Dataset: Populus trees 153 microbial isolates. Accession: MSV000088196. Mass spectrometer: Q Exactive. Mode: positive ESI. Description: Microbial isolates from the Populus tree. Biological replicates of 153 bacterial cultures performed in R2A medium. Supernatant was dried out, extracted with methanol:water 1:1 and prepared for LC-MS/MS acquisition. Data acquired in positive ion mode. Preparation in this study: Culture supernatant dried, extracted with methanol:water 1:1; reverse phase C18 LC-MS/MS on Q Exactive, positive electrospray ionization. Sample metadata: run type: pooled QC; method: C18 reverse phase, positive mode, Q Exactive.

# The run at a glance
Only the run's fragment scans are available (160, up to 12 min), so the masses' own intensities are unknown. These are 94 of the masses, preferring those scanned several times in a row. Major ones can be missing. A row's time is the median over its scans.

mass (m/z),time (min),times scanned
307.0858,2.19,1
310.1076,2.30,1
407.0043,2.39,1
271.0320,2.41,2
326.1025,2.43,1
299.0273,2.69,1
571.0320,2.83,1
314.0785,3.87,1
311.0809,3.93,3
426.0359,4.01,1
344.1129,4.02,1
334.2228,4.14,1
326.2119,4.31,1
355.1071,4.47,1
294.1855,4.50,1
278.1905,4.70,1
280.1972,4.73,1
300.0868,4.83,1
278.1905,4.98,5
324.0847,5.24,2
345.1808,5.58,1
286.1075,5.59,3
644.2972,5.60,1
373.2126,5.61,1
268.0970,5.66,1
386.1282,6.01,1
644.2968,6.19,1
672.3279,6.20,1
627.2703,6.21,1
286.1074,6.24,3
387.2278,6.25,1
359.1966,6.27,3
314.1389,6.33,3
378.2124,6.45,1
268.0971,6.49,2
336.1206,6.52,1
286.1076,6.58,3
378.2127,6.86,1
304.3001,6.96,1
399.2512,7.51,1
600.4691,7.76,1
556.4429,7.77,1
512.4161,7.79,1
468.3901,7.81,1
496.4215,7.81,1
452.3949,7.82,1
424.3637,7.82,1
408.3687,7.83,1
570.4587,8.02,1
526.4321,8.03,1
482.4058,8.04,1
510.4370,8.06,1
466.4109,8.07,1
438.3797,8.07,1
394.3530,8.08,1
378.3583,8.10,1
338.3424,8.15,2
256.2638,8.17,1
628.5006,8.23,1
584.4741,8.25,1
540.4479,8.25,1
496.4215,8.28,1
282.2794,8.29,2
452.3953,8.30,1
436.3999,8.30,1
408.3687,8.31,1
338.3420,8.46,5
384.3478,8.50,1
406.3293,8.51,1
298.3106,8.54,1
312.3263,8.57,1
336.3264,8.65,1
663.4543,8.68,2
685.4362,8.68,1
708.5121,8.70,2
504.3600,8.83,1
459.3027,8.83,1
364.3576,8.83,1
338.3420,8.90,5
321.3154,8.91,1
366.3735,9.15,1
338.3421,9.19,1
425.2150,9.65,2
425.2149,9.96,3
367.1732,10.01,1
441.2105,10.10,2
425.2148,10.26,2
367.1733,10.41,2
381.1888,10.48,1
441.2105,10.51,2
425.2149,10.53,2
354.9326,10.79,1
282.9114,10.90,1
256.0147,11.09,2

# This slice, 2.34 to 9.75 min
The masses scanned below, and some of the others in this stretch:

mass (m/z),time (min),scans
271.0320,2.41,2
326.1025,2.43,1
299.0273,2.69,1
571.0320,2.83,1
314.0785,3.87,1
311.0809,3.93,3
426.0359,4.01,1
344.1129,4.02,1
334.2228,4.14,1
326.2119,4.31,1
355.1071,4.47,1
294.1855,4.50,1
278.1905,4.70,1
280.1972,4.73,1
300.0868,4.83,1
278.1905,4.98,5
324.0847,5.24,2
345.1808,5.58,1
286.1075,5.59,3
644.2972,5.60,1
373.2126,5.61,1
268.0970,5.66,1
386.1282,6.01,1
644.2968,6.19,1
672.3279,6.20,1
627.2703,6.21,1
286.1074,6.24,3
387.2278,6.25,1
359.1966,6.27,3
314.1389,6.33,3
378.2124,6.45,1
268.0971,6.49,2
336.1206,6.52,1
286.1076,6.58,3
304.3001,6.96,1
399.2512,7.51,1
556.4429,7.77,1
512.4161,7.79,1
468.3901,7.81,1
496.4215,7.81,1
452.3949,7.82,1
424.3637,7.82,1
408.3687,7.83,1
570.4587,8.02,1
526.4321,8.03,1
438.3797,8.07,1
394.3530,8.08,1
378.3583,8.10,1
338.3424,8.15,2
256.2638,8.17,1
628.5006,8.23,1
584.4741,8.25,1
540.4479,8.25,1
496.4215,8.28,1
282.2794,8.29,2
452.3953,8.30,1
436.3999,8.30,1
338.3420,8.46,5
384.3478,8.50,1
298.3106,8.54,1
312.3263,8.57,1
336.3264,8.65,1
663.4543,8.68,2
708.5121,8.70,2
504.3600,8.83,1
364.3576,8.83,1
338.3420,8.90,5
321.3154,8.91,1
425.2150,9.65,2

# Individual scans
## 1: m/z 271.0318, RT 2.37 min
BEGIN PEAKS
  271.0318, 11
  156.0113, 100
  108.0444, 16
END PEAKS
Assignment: C9H10N4O2S2, seen as [M+H]+; assigned to sulfamethizole, Cc1nnc(NS(=O)(=O)c2ccc(N)cc2)s1.
Ranked candidates for C9H10N4O2S2 [M+H]+: 0.94 sulfamethizole, Cc1nnc(NS(=O)(=O)c2ccc(N)cc2)s1 | 0.06 not listed
Peaks: 108.0444 = C6H6NO+ | 156.0113 = C6H6NO2S+ | 271.0318 = precursor

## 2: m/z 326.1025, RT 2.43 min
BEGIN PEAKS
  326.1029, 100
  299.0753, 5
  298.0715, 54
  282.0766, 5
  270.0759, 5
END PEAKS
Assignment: Ion C18H16NO5+, likely [M+H]+ of C18H15NO5; structure open.
Peaks: 270.0759 = C15H12NO4+ (C3H4O lost) | 282.0766 = C16H12NO4+ (C2H4O lost) | 298.0715 = C16H12NO5+ (C2H4 lost) | 326.1029 = precursor

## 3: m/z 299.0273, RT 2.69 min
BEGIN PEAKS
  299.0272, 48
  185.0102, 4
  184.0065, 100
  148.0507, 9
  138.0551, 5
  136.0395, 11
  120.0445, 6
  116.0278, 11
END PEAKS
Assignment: Level 3: related to the [M+H]+ ion of sulfamethizole, Cc1nnc(NS(=O)(=O)c2ccc(N)cc2)s1, with +CO (+27.9949 Da). Ion C10H11N4O3S2+, neutral C10H10N4O3S2.
Peaks: 116.0278 = C3H6N3S+ | 120.0445 = C7H6NO+ | 136.0395 = C7H6NO2+ | 138.0551 = C7H8NO2+ | 148.0507 = C7H6N3O+ | 184.0065 = C7H6NO3S+ | 299.0272 = precursor

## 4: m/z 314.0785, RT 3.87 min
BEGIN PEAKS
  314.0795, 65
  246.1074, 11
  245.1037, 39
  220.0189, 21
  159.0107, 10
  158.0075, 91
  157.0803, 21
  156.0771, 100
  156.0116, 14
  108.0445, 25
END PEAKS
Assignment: Composition C18H13NNaO3+; not identified further. Another ion of the same compound would help confirm this.

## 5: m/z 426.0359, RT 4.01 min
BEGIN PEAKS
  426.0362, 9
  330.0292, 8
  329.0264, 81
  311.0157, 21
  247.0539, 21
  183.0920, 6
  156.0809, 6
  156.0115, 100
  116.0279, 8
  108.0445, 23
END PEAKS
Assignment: Ion C15H16N5O4S3+, likely [M+H]+ of C15H15N5O4S3; structure open.
Ranked candidates for C15H15N5O4S3 [M+H]+: 0.22 Cc1nnc(NS(=O)(=O)c2ccc(NS(=O)(=O)c3ccc(N)cc3)cc2)s1 (in silico) | 0.78 not listed
Peaks: 108.0445 = C6H6NO+ | 116.0279 = C3H6N3S+ | 156.0115 = C6H6NO2S+ | 156.0809 = C11H10N+ | 247.0539 = C12H11N2O2S+ | 311.0157 = C12H11N2O4S2+ | 426.0362 = precursor

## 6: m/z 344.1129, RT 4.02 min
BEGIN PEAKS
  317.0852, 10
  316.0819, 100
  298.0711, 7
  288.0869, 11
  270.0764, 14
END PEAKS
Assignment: Tentative composition C18H18NO6+.
Peaks: 270.0764 = C15H12NO4+ (C3H6O2 lost) | 288.0869 = C15H14NO5+ (C3H4O lost) | 298.0711 = C16H12NO5+ (C2H6O lost) | 316.0819 = C16H14NO6+ (C2H4 lost)

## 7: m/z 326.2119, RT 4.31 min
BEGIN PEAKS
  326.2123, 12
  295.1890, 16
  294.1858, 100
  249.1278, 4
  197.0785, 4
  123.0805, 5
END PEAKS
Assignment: Ion C21H28NO2+, likely [M+H]+ of C21H27NO2; structure open.
Peaks: 123.0805 = C8H11O+ | 249.1278 = C18H17O+ | 294.1858 = C20H24NO+ (CH4O lost) | 326.2123 = precursor

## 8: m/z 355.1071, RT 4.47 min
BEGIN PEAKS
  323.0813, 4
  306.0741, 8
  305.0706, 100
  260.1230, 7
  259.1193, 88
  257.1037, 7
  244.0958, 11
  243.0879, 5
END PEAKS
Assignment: Ion C14H19N4O5S+, likely [M+H]+ of C14H18N4O5S; structure open.
Peaks: 243.0879 = C12H11N4O2+ | 244.0958 = C12H12N4O2+• | 257.1037 = C13H13N4O2+ | 259.1193 = C13H15N4O2+ (CH4O3S lost) | 305.0706 = C13H13N4O3S+ | 323.0813 = C13H15N4O4S+ (CH4O lost)

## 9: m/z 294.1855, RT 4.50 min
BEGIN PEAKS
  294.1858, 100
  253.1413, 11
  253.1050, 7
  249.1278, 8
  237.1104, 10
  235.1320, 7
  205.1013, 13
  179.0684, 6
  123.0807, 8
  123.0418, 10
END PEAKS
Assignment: Tentative composition C20H24NO+.

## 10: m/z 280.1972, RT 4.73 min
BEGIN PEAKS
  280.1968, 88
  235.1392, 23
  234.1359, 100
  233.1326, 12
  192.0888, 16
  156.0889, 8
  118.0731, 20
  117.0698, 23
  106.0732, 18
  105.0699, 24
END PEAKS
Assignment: Tentative composition C20H24N+. The selected precursor is its M+2 isotope peak.

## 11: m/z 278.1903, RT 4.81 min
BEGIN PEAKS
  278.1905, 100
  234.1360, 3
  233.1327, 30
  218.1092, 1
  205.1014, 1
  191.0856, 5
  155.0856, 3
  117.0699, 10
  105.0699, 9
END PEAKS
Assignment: Neutral formula C20H23N ([M+H]+); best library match Amitriptyline, SMILES CN(C)CCC=C1c2ccccc2CCc2ccccc21.
Peaks: 105.0699 = C8H9+ | 117.0699 = C9H9+ | 155.0856 = C12H11+ | 191.0856 = C15H11+ (C5H13N lost) | 233.1327 = C18H17+ (C2H7N lost) | 278.1905 = precursor

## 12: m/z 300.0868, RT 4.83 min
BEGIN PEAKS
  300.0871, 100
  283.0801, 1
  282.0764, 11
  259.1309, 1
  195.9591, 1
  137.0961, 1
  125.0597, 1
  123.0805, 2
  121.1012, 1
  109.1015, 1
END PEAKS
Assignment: Tentative composition C16H14NO5+.
Peaks: 125.0597 = C7H9O2+ | 282.0764 = C16H12NO4+ (H2O lost) | 300.0871 = precursor

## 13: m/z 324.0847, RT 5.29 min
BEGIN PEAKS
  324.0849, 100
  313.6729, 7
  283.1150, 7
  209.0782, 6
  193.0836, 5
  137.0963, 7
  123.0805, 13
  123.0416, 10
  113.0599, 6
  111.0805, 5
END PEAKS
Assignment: Tentative composition C16H15NNaO5+.

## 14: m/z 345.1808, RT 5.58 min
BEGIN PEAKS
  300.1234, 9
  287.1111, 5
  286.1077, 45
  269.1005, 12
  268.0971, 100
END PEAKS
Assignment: Tentative composition C19H25N2O4+.
Ranked candidates for C19H21NO4 [M+NH4]+: 0.12 CCCOC(=O)c1cccc(N2C(=O)C3C4CCC(C4)C3C2=O)c1 | 0.08 CC(C)OC(=O)c1cccc(N2C(=O)C3C4CCC(C4)C3C2=O)c1 | 0.04 CC(C)OC(=O)c1cc2cc3c4c(c2oc1=O)CCCN4CCC3 | 0.76 not listed
Peaks: 268.0971 = C16H14NO3+ | 286.1077 = C16H16NO4+ (C3H9N lost) | 300.1234 = C17H18NO4+ (C2H7N lost)

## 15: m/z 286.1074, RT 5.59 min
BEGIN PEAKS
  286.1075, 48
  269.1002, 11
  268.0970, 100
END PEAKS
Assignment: Likely Coumarin 343, O=C(O)c1cc2cc3c4c(c2oc1=O)CCCN4CCC3 (C16H15NO4, [M+H]+). Class: Coumarins and derivatives.
Ranked candidates for C16H15NO4 [M+H]+: 0.81 Coumarin 343, O=C(O)c1cc2cc3c4c(c2oc1=O)CCCN4CCC3 | 0.19 not listed
Peaks: 268.0970 = C16H14NO3+ (H2O lost) | 286.1075 = precursor

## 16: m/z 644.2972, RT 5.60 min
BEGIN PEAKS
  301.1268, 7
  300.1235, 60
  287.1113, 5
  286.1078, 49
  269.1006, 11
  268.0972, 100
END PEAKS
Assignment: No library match. Formula candidates: C36H42N3O8+ 0.12.

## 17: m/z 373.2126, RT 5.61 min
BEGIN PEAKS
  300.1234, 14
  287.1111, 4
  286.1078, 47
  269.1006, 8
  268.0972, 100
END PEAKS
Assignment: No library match. Formula candidates: C21H29N2O4+ 0.12.

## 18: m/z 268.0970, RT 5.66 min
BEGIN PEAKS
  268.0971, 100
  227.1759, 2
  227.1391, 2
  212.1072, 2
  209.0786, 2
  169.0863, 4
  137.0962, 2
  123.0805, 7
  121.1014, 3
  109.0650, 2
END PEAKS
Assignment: Tentative composition C16H14NO3+. This scan alone may not settle the call.

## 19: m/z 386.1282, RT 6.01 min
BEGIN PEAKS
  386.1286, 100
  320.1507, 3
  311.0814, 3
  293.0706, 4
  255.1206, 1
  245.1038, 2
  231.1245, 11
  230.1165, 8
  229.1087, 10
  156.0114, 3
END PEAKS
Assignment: Ion C18H20N5O3S+, likely [M+H]+ of C18H19N5O3S; structure open.
Ranked candidates for C18H19N5O3S [M+H]+: 0.11 Nc1ccc(S(=O)(=O)Nc2nc3ccccc3nc2N2CCOCC2)cc1 | 0.89 not listed
Peaks: 156.0114 = C6H6NO2S+ | 229.1087 = C12H13N4O+ | 230.1165 = C12H14N4O+• | 231.1245 = C12H15N4O+ | 245.1038 = C12H13N4O2+ | 293.0706 = C12H13N4O3S+ (C6H7N lost) | 320.1507 = C18H18N5O+ (H2O2S lost) | 386.1286 = precursor

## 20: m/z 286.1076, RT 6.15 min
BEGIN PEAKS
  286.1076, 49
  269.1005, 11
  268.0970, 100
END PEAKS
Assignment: Ion C16H16NO4+, likely [M+H]+ of C16H15NO4; structure open. Class: Benzene and substituted derivatives.
Peaks: 268.0970 = C16H14NO3+ (H2O lost) | 286.1076 = precursor

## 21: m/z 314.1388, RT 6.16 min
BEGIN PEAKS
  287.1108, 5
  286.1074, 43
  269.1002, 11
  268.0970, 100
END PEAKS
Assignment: C18H19NO4, seen as [M+H]+; assigned to Coumarin 314, CCOC(=O)c1cc2cc3c4c(c2oc1=O)CCCN4CCC3.
Ranked candidates for C18H19NO4 [M+H]+: 0.94 Coumarin 314, CCOC(=O)c1cc2cc3c4c(c2oc1=O)CCCN4CCC3 | 0.06 not listed
Peaks: 268.0970 = C16H14NO3+ (C2H6O lost) | 286.1074 = C16H16NO4+ (C2H4 lost)

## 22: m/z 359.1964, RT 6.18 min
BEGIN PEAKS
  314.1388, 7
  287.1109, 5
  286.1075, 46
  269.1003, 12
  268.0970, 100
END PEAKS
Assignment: Tentative composition C20H27N2O4+. Some main peaks are unassigned, so the spectrum may be mixed.

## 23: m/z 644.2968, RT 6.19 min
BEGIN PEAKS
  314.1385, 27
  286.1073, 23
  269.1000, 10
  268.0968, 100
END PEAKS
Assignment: Composition C36H42N3O8+; not identified further. Another ion of the same compound would help confirm this.
Peaks: 268.0968 = C16H14NO3+ | 286.1073 = C16H16NO4+ | 314.1385 = C18H20NO4+

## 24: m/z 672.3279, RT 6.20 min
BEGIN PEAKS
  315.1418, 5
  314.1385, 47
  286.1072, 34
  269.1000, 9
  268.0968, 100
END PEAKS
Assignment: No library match. Formula candidates: C38H46N3O8+ 0.09.

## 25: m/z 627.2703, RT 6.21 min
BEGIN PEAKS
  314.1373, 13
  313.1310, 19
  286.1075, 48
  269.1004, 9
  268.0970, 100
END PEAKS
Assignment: Composition C36H39N2O8+; not identified further.
Peaks: 268.0970 = C16H14NO3+ | 286.1075 = C16H16NO4+ | 313.1310 = C18H19NO4+• | 314.1373 = C15H22O7+•

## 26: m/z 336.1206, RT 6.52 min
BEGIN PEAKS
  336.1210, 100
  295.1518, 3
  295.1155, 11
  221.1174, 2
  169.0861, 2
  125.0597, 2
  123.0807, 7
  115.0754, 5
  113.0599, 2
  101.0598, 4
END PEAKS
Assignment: Composition C18H19NNaO4+; not identified further. Class: Coumarins and derivatives. Another ion of the same compound would help confirm this.
Peaks: 101.0598 = C5H9O2+ | 113.0599 = C6H9O2+ | 115.0754 = C6H11O2+ | 123.0807 = C8H11O+ | 125.0597 = C7H9O2+ | 169.0861 = C9H13O3+ | 221.1174 = C13H17O3+ | 336.1210 = precursor

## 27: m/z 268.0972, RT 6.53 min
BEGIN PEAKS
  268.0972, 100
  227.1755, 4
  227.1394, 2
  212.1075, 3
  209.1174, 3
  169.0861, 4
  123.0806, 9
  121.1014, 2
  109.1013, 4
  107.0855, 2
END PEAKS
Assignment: Tentative composition C16H14NO3+. This scan alone may not settle the call.

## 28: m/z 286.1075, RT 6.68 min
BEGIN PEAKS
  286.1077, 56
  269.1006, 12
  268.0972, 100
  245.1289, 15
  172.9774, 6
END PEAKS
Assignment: Ion C16H16NO4+, likely [M+H]+ of C16H15NO4; structure open.
Peaks: 268.0972 = C16H14NO3+ (H2O lost) | 286.1077 = precursor

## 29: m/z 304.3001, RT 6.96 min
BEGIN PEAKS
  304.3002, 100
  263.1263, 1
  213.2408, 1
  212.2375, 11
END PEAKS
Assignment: Composition C21H38N+; not identified further. Class: Benzene and substituted derivatives.
Peaks: 212.2375 = C14H30N+ (C7H8 lost) | 304.3002 = precursor

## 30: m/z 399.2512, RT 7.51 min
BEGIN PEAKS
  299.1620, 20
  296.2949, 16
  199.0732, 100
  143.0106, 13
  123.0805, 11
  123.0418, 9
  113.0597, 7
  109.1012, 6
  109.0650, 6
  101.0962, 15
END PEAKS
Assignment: C18H39O7P, seen as [M+H]+; assigned to Tri(butoxyethyl)phosphate, CCCCOCCOP(=O)(OCCOCCCC)OCCOCCCC.
Ranked candidates for C18H39O7P [M+H]+: 0.90 Tri(butoxyethyl)phosphate, CCCCOCCOP(=O)(OCCOCCCC)OCCOCCCC | 0.10 not listed
Peaks: 101.0962 = C6H13O+ | 109.0650 = C7H9O+ | 109.1012 = C8H13+ | 113.0597 = C6H9O2+ | 123.0805 = C8H11O+ | 143.0106 = C2H8O5P+ | 199.0732 = C6H16O5P+ | 299.1620 = C12H28O6P+

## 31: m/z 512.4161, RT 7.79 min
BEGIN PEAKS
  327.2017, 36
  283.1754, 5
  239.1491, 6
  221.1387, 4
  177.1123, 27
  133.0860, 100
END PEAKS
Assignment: Ion C26H58NO8+, likely [M+NH4]+ of C26H54O8; structure open.
Ranked candidates for C26H54O8 [M+NH4]+: 0.38 Dodecylheptaglycol, CCCCCCCCCCCCOCCOCCOCCOCCOCCOCCOCCO | 0.04 CCCCCCCCCCC(C)OCCOCCOCCOCCOCCOCCOCCO (in silico) | 0.04 CCCCCCCC(CCCC)OCCOCCOCCOCCOCCOCCOCCO | 0.54 not listed
Peaks: 133.0860 = C6H13O3+ | 177.1123 = C8H17O4+ | 221.1387 = C10H21O5+ | 239.1491 = C10H23O6+ | 283.1754 = C12H27O7+ | 327.2017 = C14H31O8+

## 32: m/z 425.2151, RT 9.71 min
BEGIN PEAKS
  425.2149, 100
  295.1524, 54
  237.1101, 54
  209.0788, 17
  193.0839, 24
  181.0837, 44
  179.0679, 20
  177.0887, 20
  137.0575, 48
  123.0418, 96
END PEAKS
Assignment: Ion C20H34NaO8+, likely [M+Na]+ of C20H34O8; structure open.
Peaks: 137.0575 = C6H10NaO2+ | 177.0887 = C9H14NaO2+ | 179.0679 = C8H12NaO3+ | 181.0837 = C8H14NaO3+ | 193.0839 = C9H14NaO3+ | 209.0788 = C9H14NaO4+ | 237.1101 = C11H18NaO4+ | 295.1524 = C14H24NaO5+ | 425.2149 = precursor

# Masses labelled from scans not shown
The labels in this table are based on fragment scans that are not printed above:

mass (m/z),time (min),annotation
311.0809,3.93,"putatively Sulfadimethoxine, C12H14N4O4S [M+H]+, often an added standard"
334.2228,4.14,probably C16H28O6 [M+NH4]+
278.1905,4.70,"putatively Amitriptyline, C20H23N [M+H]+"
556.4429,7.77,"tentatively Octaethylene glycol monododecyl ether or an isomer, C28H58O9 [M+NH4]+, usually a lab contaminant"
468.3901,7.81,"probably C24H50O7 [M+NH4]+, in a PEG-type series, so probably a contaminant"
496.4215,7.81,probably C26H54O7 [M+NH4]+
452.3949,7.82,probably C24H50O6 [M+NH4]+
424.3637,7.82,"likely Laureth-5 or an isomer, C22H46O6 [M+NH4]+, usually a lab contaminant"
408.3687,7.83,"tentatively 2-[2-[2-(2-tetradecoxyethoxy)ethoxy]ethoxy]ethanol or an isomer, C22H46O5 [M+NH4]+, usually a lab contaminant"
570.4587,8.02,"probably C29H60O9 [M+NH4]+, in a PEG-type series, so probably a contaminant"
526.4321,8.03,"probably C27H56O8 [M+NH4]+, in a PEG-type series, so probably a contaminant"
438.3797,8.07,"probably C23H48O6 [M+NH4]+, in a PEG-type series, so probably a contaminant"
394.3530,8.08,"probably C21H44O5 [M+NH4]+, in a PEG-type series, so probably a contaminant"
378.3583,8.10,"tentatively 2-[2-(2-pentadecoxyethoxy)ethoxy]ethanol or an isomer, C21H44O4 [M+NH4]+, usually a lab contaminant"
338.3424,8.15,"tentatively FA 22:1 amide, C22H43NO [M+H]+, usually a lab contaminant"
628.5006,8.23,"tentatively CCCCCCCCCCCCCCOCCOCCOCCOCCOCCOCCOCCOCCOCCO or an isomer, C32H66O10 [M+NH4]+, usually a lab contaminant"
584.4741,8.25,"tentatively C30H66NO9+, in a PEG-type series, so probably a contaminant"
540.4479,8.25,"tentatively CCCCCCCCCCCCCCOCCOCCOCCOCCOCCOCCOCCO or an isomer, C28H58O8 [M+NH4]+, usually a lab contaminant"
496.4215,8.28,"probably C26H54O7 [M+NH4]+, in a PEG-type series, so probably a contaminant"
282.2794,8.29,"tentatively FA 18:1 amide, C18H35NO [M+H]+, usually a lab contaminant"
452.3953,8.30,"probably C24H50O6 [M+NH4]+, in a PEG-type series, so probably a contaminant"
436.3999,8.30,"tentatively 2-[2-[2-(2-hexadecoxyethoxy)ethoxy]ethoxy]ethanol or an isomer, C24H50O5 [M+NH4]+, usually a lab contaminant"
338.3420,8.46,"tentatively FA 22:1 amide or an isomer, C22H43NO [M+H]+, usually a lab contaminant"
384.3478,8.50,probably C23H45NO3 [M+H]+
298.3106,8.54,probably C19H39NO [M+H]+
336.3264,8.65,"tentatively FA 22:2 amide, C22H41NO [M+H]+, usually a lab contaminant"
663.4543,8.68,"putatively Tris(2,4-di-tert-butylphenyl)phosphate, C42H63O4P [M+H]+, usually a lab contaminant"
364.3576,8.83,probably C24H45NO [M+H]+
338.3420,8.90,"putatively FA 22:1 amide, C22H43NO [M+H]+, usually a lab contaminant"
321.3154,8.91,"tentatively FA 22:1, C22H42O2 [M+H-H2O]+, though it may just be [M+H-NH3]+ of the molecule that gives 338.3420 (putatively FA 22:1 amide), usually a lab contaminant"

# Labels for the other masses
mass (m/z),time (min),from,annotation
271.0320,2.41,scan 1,"sulfamethizole, C9H10N4O2S2 [M+H]+, often an added standard"
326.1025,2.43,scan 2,probably C18H15NO5 [M+H]+
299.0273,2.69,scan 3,probably C10H10N4O3S2 [M+H]+
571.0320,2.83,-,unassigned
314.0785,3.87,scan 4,probably C18H13NNaO3+
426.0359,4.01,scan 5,probably C15H15N5O4S3 [M+H]+
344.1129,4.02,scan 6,tentatively C18H18NO6+
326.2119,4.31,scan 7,probably C21H27NO2 [M+H]+
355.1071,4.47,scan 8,probably C14H18N4O5S [M+H]+
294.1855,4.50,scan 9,tentatively C20H24NO+
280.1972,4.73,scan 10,perhaps an isotope peak of C20H24N+
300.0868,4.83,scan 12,tentatively C16H14NO5+
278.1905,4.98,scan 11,"putatively Amitriptyline, C20H23N [M+H]+"
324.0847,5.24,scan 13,tentatively C16H15NNaO5+
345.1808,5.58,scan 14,tentatively C19H25N2O4+
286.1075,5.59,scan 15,"likely Coumarin 343, C16H15NO4 [M+H]+, usually a lab contaminant"
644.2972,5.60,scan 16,unassigned
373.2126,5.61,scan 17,unassigned
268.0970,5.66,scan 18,tentatively C16H14NO3+
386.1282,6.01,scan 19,probably C18H19N5O3S [M+H]+
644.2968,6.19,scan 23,probably C36H42N3O8+
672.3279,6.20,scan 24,unassigned
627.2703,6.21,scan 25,C36H39N2O8+
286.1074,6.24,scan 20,probably C16H15NO4 [M+H]+
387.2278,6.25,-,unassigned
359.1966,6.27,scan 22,tentatively C20H27N2O4+ (the spectrum may be mixed)
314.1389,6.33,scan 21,"Coumarin 314, C18H19NO4 [M+H]+, usually a lab contaminant"
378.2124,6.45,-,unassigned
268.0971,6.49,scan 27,tentatively C16H14NO3+
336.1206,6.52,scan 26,probably C18H19NNaO4+
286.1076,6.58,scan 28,probably C16H15NO4 [M+H]+
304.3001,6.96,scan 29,C21H38N+
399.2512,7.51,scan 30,"Tri(butoxyethyl)phosphate, C18H39O7P [M+H]+, usually a lab contaminant"
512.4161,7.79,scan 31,"probably C26H54O8 [M+NH4]+, in a PEG-type series, so probably a contaminant"
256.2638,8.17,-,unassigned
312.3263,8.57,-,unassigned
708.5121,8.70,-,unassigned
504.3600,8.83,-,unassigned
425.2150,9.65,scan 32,probably C20H34O8 [M+Na]+